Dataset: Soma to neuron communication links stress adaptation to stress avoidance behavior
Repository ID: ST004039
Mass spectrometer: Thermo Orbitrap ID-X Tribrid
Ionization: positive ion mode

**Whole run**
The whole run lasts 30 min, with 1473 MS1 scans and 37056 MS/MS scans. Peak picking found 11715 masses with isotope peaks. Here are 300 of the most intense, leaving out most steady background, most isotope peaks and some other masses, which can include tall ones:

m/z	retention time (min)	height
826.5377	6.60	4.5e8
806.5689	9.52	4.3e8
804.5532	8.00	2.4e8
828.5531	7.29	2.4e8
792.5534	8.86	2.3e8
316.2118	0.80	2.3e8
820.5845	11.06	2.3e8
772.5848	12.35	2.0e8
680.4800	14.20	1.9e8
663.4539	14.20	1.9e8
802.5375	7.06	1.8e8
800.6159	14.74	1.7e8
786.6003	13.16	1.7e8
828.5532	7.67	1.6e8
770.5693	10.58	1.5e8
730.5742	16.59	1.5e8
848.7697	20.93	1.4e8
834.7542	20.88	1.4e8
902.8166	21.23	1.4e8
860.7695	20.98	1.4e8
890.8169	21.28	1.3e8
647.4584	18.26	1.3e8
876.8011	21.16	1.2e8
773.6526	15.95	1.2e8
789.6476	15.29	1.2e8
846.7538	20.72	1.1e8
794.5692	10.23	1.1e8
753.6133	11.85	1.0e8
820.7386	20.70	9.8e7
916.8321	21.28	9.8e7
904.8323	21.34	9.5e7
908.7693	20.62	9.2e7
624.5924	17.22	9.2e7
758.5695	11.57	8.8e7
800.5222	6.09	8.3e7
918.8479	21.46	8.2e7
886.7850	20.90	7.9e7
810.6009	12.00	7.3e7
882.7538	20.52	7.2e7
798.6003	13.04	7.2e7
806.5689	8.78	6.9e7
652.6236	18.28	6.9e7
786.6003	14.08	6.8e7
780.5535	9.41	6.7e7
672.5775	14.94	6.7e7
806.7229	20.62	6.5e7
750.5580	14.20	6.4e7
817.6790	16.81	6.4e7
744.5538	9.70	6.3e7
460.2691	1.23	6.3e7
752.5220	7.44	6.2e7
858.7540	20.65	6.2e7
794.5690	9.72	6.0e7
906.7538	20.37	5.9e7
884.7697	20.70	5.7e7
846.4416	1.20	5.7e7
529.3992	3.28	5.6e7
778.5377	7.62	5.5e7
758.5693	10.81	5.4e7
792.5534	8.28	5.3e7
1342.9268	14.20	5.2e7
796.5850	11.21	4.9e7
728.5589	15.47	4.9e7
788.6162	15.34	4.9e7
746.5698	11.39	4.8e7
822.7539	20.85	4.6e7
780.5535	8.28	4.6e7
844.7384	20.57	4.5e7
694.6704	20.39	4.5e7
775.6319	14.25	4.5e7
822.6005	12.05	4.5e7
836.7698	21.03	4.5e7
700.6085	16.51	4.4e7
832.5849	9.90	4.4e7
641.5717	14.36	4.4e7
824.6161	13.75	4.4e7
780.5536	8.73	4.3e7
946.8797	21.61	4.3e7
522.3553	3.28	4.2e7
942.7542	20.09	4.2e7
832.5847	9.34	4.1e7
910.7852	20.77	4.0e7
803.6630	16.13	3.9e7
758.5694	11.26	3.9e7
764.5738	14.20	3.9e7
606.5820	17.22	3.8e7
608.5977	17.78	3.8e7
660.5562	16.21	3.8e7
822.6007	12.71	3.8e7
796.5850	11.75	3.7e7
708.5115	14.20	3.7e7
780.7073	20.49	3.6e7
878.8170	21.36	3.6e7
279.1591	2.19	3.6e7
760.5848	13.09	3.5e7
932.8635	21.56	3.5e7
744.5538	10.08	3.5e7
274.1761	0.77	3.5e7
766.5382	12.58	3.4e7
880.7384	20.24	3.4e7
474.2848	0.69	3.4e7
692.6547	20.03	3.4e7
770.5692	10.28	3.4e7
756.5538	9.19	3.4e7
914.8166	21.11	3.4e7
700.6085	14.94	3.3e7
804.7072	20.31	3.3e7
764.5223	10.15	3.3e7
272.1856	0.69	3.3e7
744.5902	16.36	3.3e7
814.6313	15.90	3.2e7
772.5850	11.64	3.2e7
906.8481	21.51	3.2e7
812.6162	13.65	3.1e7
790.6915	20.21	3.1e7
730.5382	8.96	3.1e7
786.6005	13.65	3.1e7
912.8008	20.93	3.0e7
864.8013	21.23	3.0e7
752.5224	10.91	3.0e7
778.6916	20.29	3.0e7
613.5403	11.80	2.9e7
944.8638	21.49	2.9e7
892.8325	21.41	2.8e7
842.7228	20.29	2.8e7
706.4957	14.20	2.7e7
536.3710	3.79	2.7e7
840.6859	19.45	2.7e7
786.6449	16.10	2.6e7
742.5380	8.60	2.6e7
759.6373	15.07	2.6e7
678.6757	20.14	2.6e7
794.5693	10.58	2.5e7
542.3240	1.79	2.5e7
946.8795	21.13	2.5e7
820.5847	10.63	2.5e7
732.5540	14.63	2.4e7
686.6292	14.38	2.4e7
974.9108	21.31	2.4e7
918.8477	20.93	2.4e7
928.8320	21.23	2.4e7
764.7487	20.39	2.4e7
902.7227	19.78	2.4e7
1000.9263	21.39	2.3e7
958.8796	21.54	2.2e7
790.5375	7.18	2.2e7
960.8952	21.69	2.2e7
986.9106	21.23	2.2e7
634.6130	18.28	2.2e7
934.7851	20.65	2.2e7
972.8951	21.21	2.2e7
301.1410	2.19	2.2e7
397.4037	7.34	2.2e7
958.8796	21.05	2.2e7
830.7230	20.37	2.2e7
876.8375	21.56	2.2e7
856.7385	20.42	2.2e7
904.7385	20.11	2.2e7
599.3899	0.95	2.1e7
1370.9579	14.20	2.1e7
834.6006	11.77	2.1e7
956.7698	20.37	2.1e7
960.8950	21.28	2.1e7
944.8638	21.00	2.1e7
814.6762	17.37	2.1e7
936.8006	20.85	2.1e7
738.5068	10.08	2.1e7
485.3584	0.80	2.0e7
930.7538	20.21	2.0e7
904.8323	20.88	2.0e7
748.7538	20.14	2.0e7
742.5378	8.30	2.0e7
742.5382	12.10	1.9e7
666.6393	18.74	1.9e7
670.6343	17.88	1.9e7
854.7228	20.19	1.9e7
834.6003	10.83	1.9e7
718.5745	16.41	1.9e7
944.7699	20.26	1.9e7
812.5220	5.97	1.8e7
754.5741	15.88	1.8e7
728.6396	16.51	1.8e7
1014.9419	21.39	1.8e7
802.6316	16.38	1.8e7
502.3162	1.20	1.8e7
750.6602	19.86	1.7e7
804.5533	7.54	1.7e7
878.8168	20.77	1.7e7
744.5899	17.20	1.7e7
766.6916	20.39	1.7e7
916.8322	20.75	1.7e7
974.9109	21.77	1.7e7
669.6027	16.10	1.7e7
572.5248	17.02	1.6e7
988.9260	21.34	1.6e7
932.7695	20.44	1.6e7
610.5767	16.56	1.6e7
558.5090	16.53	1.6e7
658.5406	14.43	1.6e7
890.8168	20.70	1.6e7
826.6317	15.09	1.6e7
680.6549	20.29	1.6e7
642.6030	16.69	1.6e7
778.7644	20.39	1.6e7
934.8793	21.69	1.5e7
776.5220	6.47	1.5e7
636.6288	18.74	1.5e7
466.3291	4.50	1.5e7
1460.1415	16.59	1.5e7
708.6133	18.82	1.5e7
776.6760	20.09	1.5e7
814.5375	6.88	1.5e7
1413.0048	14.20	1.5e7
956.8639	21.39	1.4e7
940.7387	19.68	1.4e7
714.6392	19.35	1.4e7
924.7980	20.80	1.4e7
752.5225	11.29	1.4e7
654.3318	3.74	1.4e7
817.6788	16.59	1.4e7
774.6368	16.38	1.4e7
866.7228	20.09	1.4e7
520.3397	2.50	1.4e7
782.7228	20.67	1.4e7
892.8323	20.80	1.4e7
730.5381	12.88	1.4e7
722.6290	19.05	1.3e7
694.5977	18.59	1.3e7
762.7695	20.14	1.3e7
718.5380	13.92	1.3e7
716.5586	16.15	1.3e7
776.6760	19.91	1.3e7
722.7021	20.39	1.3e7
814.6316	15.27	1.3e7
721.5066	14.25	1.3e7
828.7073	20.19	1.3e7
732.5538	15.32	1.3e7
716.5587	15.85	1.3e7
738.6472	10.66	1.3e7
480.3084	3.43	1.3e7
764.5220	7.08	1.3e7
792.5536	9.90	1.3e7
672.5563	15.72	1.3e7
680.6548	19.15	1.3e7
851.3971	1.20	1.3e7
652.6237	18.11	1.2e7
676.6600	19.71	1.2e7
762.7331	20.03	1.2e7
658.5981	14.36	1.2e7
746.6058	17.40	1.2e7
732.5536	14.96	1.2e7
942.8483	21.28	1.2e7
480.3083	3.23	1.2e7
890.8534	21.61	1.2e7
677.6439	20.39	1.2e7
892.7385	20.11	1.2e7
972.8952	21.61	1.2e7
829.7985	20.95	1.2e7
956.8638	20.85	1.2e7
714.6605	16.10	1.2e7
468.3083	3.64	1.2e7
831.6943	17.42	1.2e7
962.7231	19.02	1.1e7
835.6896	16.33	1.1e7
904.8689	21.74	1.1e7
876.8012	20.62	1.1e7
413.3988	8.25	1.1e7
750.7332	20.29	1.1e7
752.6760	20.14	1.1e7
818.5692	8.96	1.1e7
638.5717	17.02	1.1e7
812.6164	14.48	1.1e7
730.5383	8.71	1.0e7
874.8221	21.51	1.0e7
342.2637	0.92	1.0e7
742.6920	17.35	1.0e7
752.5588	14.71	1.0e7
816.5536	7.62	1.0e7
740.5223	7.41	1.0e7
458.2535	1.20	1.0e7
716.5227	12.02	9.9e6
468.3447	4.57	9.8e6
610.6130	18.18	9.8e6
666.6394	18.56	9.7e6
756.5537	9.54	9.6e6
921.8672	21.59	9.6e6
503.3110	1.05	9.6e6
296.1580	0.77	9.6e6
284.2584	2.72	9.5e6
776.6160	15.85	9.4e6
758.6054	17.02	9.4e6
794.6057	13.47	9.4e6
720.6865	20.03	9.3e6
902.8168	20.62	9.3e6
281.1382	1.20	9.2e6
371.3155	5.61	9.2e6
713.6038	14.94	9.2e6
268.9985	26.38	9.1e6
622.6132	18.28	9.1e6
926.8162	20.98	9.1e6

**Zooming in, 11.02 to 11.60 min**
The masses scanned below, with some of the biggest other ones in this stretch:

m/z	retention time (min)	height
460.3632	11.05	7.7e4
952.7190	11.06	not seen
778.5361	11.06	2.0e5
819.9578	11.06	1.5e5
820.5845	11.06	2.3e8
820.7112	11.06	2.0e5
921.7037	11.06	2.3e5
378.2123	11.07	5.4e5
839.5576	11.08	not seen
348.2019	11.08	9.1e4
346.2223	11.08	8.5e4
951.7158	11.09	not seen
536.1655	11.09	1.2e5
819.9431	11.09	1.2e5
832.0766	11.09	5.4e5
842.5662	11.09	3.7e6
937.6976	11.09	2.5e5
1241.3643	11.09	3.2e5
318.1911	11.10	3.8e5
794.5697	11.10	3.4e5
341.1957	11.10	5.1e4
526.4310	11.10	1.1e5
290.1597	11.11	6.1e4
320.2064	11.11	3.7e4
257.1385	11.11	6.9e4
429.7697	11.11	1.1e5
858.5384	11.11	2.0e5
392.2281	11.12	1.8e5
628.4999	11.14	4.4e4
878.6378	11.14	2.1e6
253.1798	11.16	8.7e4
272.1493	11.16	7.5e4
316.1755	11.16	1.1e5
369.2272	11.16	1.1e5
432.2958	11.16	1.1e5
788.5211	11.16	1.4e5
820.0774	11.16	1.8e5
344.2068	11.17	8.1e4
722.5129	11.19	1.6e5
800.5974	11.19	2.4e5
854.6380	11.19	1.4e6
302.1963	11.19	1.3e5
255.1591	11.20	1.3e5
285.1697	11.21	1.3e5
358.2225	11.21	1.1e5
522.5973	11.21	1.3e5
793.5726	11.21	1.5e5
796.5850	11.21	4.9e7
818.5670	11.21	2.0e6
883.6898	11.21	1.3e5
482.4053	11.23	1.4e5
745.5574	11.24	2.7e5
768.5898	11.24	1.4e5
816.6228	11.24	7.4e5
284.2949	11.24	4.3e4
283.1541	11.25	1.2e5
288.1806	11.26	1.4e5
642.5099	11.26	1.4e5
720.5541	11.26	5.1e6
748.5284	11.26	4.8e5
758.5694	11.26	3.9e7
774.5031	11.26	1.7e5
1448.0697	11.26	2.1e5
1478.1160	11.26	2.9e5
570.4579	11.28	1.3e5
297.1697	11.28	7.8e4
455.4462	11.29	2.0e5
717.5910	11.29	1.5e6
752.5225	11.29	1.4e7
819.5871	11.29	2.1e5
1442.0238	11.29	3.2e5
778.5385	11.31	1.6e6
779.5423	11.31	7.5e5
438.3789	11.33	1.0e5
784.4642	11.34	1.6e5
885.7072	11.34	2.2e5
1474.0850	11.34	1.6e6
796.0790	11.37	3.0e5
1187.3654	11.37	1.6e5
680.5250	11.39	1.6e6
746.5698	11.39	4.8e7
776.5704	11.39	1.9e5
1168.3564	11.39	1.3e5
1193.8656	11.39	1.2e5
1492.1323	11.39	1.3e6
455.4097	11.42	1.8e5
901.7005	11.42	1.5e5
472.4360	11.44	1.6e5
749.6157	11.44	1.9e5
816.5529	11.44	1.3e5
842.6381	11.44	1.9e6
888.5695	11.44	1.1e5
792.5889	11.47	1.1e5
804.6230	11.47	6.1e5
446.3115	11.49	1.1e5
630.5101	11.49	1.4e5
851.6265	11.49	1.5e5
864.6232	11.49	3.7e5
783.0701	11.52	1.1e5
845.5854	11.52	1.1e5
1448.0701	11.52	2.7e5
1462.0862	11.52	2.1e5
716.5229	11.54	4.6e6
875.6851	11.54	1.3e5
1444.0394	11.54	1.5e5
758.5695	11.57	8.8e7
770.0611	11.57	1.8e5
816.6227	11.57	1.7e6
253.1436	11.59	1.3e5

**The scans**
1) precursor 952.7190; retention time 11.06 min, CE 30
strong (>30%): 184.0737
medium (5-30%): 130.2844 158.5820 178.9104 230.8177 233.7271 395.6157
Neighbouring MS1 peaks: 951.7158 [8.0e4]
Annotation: Ion formula probably C54H100N2O9P+. What was isolated is the M+1 isotope of that ion.

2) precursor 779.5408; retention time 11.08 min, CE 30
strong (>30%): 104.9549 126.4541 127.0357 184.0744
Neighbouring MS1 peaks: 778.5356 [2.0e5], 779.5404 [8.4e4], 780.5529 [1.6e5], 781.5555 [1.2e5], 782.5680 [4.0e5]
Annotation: Ion formula probably C44H77NO8P+. What was isolated is the M+1 isotope of that ion.

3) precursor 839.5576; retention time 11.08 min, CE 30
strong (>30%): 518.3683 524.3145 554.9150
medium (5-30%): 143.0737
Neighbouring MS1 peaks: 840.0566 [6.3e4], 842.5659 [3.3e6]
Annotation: The ion is C48H81NaO8P+. Another ion of the same compound would help confirm this.

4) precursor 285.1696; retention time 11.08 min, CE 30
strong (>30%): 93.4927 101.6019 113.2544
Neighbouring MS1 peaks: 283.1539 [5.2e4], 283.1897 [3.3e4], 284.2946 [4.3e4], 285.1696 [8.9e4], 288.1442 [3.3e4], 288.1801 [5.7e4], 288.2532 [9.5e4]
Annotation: Ion formula probably C15H25O5+. Another ion of the same compound would help confirm this. Some main peaks are unassigned, so the spectrum may be mixed.

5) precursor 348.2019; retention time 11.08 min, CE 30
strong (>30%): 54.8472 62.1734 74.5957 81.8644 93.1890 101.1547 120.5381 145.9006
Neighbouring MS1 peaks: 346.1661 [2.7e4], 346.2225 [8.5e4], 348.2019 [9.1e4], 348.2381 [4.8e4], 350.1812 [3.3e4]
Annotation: Ion formula probably C16H30NO7+. Another ion of the same compound would help confirm this. Some main peaks are unassigned, so the spectrum may be mixed.

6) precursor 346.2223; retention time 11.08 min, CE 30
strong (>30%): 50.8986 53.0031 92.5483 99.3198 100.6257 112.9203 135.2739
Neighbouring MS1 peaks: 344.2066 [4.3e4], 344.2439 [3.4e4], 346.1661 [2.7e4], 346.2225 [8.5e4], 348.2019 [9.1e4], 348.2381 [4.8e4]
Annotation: Ion formula probably C17H32NO6+. This scan alone may not settle the call. Some main peaks are unassigned, so the spectrum may be mixed.

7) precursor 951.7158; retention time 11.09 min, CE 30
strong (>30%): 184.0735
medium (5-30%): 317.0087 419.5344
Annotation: Likely the lipid PC 46:6;O (C54H96NO9P, [M+NH4]+). This scan alone may not settle the call.
Fragment ions:
  m/z 184.0735 C5H15NO4P+

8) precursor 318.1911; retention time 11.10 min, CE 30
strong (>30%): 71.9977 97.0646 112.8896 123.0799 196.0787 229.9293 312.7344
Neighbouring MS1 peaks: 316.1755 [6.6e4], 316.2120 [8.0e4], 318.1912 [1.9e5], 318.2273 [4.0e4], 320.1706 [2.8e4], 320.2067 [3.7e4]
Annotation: Ion formula probably C15H28NO6+. This scan alone may not settle the call. Some main peaks are unassigned, so the spectrum may be mixed.

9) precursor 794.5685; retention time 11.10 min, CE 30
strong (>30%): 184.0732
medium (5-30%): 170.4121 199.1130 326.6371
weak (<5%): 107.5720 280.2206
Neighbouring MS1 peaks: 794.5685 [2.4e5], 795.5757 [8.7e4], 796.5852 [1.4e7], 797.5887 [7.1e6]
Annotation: Ion C45H81NO8P+, likely [M+H]+ of C45H80NO8P; structure open.
Fragment ions:
  m/z 184.0732 C5H15NO4P+

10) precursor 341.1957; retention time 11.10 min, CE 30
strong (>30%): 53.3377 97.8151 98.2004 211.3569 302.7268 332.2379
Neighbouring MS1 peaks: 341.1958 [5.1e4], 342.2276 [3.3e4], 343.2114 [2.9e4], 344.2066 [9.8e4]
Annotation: Ion formula probably C18H29O6+. This scan alone may not settle the call. Some main peaks are unassigned, so the spectrum may be mixed.

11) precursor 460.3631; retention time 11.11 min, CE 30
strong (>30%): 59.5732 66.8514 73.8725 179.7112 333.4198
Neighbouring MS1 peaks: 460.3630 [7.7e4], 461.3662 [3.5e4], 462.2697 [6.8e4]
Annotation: Ion formula probably C25H50NO6+. This scan alone may not settle the call. Some main peaks are unassigned, so the spectrum may be mixed.

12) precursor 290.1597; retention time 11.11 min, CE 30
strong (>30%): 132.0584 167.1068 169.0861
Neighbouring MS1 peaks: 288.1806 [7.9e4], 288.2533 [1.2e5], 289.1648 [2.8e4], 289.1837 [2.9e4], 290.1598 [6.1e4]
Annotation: Ion C13H24NO6+, likely [M+NH4]+ of C13H20O6; structure open. This scan alone may not settle the call.
Fragment ions:
  m/z 169.0861 C9H13O3+
  m/z 167.1068 C10H15O2+

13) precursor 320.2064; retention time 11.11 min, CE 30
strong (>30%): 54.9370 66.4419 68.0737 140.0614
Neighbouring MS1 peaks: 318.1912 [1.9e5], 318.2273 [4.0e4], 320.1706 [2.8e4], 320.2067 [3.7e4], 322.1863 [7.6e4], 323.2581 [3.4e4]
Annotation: Ion formula probably C15H30NO6+. Another ion of the same compound would help confirm this. Some main peaks are unassigned, so the spectrum may be mixed.

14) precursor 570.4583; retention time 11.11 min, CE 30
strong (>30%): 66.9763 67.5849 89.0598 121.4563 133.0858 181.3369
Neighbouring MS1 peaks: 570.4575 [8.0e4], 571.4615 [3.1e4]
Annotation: Ion C29H64NO9+, likely [M+NH4]+ of C29H60O9; structure open. This scan alone may not settle the call.
Fragment ions:
  m/z 133.0858 C6H13O3+
  m/z 89.0598 C4H9O2+

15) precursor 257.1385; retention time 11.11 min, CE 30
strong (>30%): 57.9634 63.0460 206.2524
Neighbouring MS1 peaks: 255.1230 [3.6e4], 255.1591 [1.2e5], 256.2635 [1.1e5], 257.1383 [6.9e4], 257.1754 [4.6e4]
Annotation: Ion formula probably C13H21O5+. Another ion of the same compound would help confirm this. Some main peaks are unassigned, so the spectrum may be mixed.

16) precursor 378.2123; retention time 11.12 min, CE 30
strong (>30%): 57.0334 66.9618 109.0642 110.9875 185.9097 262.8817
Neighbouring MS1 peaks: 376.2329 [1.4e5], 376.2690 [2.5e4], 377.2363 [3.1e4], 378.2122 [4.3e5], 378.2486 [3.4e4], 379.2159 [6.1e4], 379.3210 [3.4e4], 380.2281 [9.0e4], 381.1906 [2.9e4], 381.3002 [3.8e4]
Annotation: Ion formula probably C17H32NO8+. This scan alone may not settle the call. Some main peaks are unassigned, so the spectrum may be mixed.

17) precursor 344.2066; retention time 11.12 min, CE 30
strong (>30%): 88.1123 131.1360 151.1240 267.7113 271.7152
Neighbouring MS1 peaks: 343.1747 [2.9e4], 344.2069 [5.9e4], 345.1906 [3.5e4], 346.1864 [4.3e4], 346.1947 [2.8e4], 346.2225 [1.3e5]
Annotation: Ion formula probably C17H30NO6+. Another ion of the same compound would help confirm this. Some main peaks are unassigned, so the spectrum may be mixed.

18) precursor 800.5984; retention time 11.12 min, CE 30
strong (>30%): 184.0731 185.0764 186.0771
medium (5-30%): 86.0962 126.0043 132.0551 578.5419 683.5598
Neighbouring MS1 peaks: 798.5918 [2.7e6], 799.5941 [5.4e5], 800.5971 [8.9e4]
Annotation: Low-mass fragments fit 132.0551 C7H6N3+, 86.0962 C5H12N+. Formula: undetermined. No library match.

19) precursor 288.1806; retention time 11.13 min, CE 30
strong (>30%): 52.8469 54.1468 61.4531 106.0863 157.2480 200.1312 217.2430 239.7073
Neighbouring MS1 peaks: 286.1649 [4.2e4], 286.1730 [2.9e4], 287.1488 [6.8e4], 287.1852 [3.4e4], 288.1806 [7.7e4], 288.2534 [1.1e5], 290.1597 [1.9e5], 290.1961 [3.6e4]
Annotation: The ion is C14H26NO5+. This scan alone may not settle the call. Some main peaks are unassigned, so the spectrum may be mixed. The spectrum may be mixed.

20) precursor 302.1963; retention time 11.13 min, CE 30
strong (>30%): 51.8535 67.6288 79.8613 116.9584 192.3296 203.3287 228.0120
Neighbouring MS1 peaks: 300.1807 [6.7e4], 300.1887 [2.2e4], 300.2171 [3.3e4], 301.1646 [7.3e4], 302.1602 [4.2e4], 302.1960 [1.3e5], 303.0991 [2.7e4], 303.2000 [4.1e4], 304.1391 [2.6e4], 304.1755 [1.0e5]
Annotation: Ion formula probably C15H28NO5+. This scan alone may not settle the call. Some main peaks are unassigned, so the spectrum may be mixed.

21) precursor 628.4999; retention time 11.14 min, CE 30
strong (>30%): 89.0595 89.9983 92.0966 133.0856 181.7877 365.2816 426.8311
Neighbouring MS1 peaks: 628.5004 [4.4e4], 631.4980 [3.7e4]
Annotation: Ion formula probably C32H70NO10+.
Fragment ions:
  m/z 133.0856 C6H13O3+
  m/z 89.0595 C4H9O2+

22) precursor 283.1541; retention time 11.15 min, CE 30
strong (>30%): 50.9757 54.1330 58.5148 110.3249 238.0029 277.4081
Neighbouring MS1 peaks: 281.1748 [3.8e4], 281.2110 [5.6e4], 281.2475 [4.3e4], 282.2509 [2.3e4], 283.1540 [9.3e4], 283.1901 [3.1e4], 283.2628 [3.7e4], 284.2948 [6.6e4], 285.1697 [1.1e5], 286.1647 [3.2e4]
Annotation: Ion formula probably C15H23O5+. This scan alone may not settle the call. Some main peaks are unassigned, so the spectrum may be mixed.

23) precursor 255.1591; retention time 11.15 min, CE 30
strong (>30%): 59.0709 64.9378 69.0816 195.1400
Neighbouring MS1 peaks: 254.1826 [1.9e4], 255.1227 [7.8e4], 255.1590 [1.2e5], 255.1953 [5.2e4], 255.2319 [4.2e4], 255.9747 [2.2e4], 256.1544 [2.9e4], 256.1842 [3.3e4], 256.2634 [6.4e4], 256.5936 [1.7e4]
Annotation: Ion formula probably C14H23O4+. This scan alone may not settle the call. Some main peaks are unassigned, so the spectrum may be mixed. The spectrum may be mixed.

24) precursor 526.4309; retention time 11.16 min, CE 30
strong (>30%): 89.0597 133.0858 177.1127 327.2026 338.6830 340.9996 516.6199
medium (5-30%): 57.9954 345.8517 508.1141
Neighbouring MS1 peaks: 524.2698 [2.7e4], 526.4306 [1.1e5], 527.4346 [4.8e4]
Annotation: Ion C27H60NO8+, likely [M+NH4]+ of C27H56O8; structure open. This scan alone may not settle the call.
Structure candidates for C27H56O8 [M+NH4]+, most likely first:
  CCCCCCCCCCCCCOCCOCCOCCOCCOCCOCCOCCO 0.21
  CCCCCCCCCCCC(C)OCCOCCOCCOCCOCCOCCOCCO (in silico) 0.05
  none of these 0.74

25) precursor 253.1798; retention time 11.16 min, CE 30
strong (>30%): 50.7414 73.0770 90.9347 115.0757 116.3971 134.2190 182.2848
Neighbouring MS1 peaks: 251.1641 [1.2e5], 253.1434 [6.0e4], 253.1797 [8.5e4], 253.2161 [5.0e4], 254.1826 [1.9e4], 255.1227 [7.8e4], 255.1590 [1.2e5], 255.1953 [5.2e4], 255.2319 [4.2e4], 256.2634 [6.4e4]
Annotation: Ion formula probably C15H25O3+. Some main peaks are unassigned, so the spectrum may be mixed. The spectrum may be mixed.

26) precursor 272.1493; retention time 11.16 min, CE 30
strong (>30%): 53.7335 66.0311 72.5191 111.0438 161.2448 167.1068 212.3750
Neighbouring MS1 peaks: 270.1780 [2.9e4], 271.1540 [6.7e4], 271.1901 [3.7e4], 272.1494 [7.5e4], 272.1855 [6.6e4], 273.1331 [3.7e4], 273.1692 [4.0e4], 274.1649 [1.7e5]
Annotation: Ion formula probably C13H22NO5+. This scan alone may not settle the call. Some main peaks are unassigned, so the spectrum may be mixed.

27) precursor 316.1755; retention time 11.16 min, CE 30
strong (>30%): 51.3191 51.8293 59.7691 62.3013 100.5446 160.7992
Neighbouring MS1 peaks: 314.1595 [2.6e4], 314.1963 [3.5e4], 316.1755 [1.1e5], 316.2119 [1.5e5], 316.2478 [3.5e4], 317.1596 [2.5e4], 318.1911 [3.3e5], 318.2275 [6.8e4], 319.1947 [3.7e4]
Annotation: Ion formula probably C15H26NO6+. Another ion of the same compound would help confirm this. Some main peaks are unassigned, so the spectrum may be mixed. The spectrum may be mixed.

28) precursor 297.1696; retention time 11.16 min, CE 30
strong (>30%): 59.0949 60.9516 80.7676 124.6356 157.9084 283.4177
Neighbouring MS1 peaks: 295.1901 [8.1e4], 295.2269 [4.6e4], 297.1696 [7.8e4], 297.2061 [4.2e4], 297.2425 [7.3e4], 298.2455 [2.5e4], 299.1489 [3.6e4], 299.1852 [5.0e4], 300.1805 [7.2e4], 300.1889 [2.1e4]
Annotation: The ion is C16H25O5+. Another ion of the same compound would help confirm this. Some main peaks are unassigned, so the spectrum may be mixed. The spectrum may be mixed.

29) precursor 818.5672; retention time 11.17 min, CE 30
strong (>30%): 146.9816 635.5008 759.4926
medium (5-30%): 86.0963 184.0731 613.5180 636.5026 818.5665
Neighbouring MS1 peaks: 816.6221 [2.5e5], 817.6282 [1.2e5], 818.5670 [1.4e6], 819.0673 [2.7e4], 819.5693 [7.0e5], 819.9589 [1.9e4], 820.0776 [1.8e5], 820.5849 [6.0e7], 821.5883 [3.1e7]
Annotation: Ion formula probably C45H82NNaO8P+. Class: Glycerophospholipids.
Fragment ions:
  m/z 818.5665 C45H82NNaO8P+ precursor
  m/z 759.4926 C42H73NaO8P+ (C3H9N lost)
  m/z 613.5180 C40H69O4+
  m/z 146.9816 C2H5NaO4P+
  m/z 86.0963 C5H12N+

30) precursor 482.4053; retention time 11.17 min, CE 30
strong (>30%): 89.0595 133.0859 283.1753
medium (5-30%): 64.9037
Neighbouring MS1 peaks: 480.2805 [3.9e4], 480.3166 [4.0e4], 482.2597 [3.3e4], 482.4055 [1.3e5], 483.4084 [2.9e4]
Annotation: Ion C25H56NO7+, likely [M+NH4]+ of C25H52O7; structure open. Class: Organooxygen compounds. This scan alone may not settle the call.
Fragment ions:
  m/z 283.1753 C12H27O7+

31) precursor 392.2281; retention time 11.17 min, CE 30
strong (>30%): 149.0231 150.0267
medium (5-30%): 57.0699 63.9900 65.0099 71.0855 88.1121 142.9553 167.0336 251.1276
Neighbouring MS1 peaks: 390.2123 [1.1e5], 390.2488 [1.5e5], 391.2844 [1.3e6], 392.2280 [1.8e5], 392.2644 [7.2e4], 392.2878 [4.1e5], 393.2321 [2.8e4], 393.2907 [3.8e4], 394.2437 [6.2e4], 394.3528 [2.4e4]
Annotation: Ion formula probably C18H34NO8+. The call may need more than this one scan. The spectrum may be mixed.
Fragment ions:
  m/z 167.0336 C8H7O4+
  m/z 149.0231 C8H5O3+
  m/z 71.0855 C5H11+
  m/z 57.0699 C4H9+

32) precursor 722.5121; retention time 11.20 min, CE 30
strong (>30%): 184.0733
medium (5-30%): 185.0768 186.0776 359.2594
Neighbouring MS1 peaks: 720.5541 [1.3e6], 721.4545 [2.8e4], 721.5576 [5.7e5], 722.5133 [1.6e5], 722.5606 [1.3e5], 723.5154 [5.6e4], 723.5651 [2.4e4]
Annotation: The ion is C41H73NO7P+. Class: Glycerophospholipids.
Fragment ions:
  m/z 184.0733 C5H15NO4P+

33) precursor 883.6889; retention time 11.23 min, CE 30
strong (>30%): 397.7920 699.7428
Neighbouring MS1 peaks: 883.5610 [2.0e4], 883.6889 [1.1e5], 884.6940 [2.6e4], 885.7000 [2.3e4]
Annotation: Ion formula probably C50H96N2O8P+. Another ion of the same compound would help confirm this. Some main peaks are unassigned, so the spectrum may be mixed.

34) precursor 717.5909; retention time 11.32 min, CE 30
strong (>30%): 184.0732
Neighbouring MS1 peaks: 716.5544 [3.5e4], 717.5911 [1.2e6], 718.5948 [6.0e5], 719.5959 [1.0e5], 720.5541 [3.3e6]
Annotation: Ion C40H82N2O6P+, likely [M+H]+ of C40H81N2O6P; structure open. Class: Sphingolipids.
Fragment ions:
  m/z 184.0732 C5H15NO4P+

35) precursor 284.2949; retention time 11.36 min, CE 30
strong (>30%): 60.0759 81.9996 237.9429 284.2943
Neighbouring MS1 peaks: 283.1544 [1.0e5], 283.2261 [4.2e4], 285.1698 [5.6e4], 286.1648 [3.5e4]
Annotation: Ion formula probably C18H38NO+. Some main peaks are unassigned, so the spectrum may be mixed.

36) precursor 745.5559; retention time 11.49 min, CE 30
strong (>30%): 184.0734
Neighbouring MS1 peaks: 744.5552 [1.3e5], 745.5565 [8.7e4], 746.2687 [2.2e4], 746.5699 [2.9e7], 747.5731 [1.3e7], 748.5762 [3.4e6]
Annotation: Tentatively CCCCCCC=CCCCCCCCC(=O)OCC(COP(=O)(O)OCCN(C)C)OC(=O)CCCCCCCCC=CCCCCCCC or a related isomer (C41H78NO8P, [M+H]+). Class: Glycerophospholipids. What was isolated is the M+1 isotope of that ion.

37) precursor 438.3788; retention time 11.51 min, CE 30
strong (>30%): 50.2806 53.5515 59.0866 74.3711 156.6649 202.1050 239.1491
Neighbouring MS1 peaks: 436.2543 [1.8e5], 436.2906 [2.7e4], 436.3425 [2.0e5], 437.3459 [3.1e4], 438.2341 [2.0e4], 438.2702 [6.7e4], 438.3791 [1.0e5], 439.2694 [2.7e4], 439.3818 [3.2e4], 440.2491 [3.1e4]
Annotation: The ion is C23H52NO6+. This scan alone may not settle the call. Some main peaks are unassigned, so the spectrum may be mixed.

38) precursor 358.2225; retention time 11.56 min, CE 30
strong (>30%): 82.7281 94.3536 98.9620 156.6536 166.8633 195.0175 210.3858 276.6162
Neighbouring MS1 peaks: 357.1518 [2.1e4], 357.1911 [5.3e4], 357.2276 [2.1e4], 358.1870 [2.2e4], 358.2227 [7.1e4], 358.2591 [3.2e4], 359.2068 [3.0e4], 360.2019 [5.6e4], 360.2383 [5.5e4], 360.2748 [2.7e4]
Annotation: Ion formula probably C18H32NO6+. Another ion of the same compound would help confirm this. Some main peaks are unassigned, so the spectrum may be mixed.

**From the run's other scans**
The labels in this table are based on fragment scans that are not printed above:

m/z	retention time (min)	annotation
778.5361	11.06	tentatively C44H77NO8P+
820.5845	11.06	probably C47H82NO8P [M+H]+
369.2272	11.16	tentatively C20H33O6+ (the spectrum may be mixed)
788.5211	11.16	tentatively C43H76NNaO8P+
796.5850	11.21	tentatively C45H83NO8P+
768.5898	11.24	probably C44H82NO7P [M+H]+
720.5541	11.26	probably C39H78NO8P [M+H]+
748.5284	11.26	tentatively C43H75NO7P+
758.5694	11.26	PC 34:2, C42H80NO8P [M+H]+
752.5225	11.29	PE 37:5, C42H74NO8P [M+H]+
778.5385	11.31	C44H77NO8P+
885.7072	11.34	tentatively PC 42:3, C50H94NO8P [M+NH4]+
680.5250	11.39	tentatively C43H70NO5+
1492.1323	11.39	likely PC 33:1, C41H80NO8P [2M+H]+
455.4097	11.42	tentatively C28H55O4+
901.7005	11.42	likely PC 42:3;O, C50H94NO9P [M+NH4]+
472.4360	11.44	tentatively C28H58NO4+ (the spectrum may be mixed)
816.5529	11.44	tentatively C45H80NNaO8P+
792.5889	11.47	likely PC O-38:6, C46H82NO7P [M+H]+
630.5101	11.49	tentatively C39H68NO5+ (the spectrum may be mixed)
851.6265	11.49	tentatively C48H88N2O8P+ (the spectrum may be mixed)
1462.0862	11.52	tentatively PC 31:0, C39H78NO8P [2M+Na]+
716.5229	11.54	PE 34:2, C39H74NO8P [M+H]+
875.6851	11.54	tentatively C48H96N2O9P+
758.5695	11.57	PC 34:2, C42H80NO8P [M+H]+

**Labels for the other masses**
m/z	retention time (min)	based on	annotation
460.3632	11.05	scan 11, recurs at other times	tentatively C25H50NO6+ (the spectrum may be mixed) (perhaps background, or a peak's tail)
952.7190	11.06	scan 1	perhaps an isotope peak of C54H100N2O9P+ (not in the survey scan, so doubtful)
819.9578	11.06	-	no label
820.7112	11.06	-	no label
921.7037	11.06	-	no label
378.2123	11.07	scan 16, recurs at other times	tentatively C17H32NO8+ (the spectrum may be mixed) (perhaps background, or a peak's tail)
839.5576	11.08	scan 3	probably C48H81NaO8P+ (not in the survey scan, so doubtful)
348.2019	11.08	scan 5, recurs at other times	tentatively C16H30NO7+ (the spectrum may be mixed) (perhaps background, or a peak's tail)
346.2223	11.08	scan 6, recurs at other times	tentatively C17H32NO6+ (the spectrum may be mixed) (perhaps background, or a peak's tail)
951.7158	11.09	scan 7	likely PC 46:6;O, C54H96NO9P [M+NH4]+ (not in the survey scan, so doubtful)
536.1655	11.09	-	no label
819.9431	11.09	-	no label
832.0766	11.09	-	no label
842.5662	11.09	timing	probably [M+Na]+ of the molecule that gives 820.5845 (C47H82NO8P)
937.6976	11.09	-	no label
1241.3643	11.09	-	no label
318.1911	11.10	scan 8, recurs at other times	tentatively C15H28NO6+ (the spectrum may be mixed) (perhaps background, or a peak's tail)
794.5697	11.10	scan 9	probably C45H80NO8P [M+H]+
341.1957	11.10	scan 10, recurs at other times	tentatively C18H29O6+ (the spectrum may be mixed) (perhaps background, or a peak's tail)
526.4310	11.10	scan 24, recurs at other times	probably C27H56O8 [M+NH4]+ (perhaps background, or a peak's tail)
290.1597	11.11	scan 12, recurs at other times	probably C13H20O6 [M+NH4]+ (perhaps background, or a peak's tail)
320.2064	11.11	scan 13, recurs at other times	tentatively C15H30NO6+ (the spectrum may be mixed) (perhaps background, or a peak's tail)
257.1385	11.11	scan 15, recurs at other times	tentatively C13H21O5+ (the spectrum may be mixed) (perhaps background, or a peak's tail)
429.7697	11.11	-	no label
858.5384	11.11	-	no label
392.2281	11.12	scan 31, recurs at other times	tentatively C18H34NO8+ (the spectrum may be mixed) (perhaps background, or a peak's tail)
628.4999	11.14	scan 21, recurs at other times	tentatively C32H70NO10+ (perhaps background, or a peak's tail)
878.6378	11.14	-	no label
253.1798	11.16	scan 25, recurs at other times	tentatively C15H25O3+ (the spectrum may be mixed) (perhaps background, or a peak's tail)
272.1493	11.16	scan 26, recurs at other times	tentatively C13H22NO5+ (the spectrum may be mixed) (perhaps background, or a peak's tail)
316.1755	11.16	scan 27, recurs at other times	tentatively C15H26NO6+ (the spectrum may be mixed) (perhaps background, or a peak's tail)
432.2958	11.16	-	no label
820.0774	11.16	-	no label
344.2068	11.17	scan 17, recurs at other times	tentatively C17H30NO6+ (the spectrum may be mixed) (perhaps background, or a peak's tail)
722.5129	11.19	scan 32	C41H73NO7P+
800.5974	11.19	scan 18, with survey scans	probably an isotope peak of 796.5850
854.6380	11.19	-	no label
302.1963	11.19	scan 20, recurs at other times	tentatively C15H28NO5+ (the spectrum may be mixed) (perhaps background, or a peak's tail)
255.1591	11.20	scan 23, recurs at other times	tentatively C14H23O4+ (the spectrum may be mixed) (perhaps background, or a peak's tail)
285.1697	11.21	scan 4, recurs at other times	tentatively C15H25O5+ (the spectrum may be mixed) (perhaps background, or a peak's tail)
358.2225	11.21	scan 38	tentatively C18H32NO6+ (the spectrum may be mixed)
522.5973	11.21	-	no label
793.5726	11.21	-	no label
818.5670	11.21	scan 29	tentatively C45H82NNaO8P+
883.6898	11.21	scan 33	tentatively C50H96N2O8P+ (the spectrum may be mixed)
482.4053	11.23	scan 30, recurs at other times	probably C25H52O7 [M+NH4]+ (perhaps background, or a peak's tail)
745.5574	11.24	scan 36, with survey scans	probably an isotope peak of 744.5545
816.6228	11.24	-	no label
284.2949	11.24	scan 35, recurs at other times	tentatively C18H38NO+ (the spectrum may be mixed) (perhaps background, or a peak's tail)
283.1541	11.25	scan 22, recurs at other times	tentatively C15H23O5+ (the spectrum may be mixed) (perhaps background, or a peak's tail)
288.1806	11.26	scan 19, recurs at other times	probably C14H26NO5+ (the spectrum may be mixed) (perhaps background, or a peak's tail)
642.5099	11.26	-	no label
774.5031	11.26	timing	probably [M+Na]+ of the molecule that gives 752.5225 (PE 37:5)
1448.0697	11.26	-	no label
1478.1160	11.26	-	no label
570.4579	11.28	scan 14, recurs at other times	probably C29H60O9 [M+NH4]+ (perhaps background, or a peak's tail)
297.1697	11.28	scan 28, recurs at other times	probably C16H25O5+ (the spectrum may be mixed) (perhaps background, or a peak's tail)
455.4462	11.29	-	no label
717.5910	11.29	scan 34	probably C40H81N2O6P [M+H]+
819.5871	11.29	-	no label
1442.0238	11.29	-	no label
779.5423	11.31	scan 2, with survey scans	probably an isotope peak of 778.5385
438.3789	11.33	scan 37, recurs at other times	probably C23H52NO6+ (the spectrum may be mixed) (perhaps background, or a peak's tail)
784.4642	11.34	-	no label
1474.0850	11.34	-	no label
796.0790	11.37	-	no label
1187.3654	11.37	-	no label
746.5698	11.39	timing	probably [M+H]+ of the molecule that gives 1492.1323 (likely PC 33:1)
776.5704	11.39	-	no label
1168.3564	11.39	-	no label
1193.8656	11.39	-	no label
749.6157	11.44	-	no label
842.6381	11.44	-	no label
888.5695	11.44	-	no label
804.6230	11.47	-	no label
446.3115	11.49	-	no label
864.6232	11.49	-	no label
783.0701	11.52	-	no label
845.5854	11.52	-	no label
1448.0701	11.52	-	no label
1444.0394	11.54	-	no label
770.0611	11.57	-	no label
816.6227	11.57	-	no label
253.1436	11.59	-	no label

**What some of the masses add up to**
- At 11.06 min, 2 masses probably come from one molecule, C47H82NO8P: 820.5845 [M+H]+ and 842.5662 [M+Na]+.
- At 11.29 min, 2 masses probably come from one molecule, PE 37:5 (C42H74NO8P): 752.5225 [M+H]+ and 774.5031 [M+Na]+.
- At 11.39 min, 2 masses probably come from one molecule, likely PC 33:1 (C41H80NO8P): 1492.1323 [2M+H]+ and 746.5698 [M+H]+.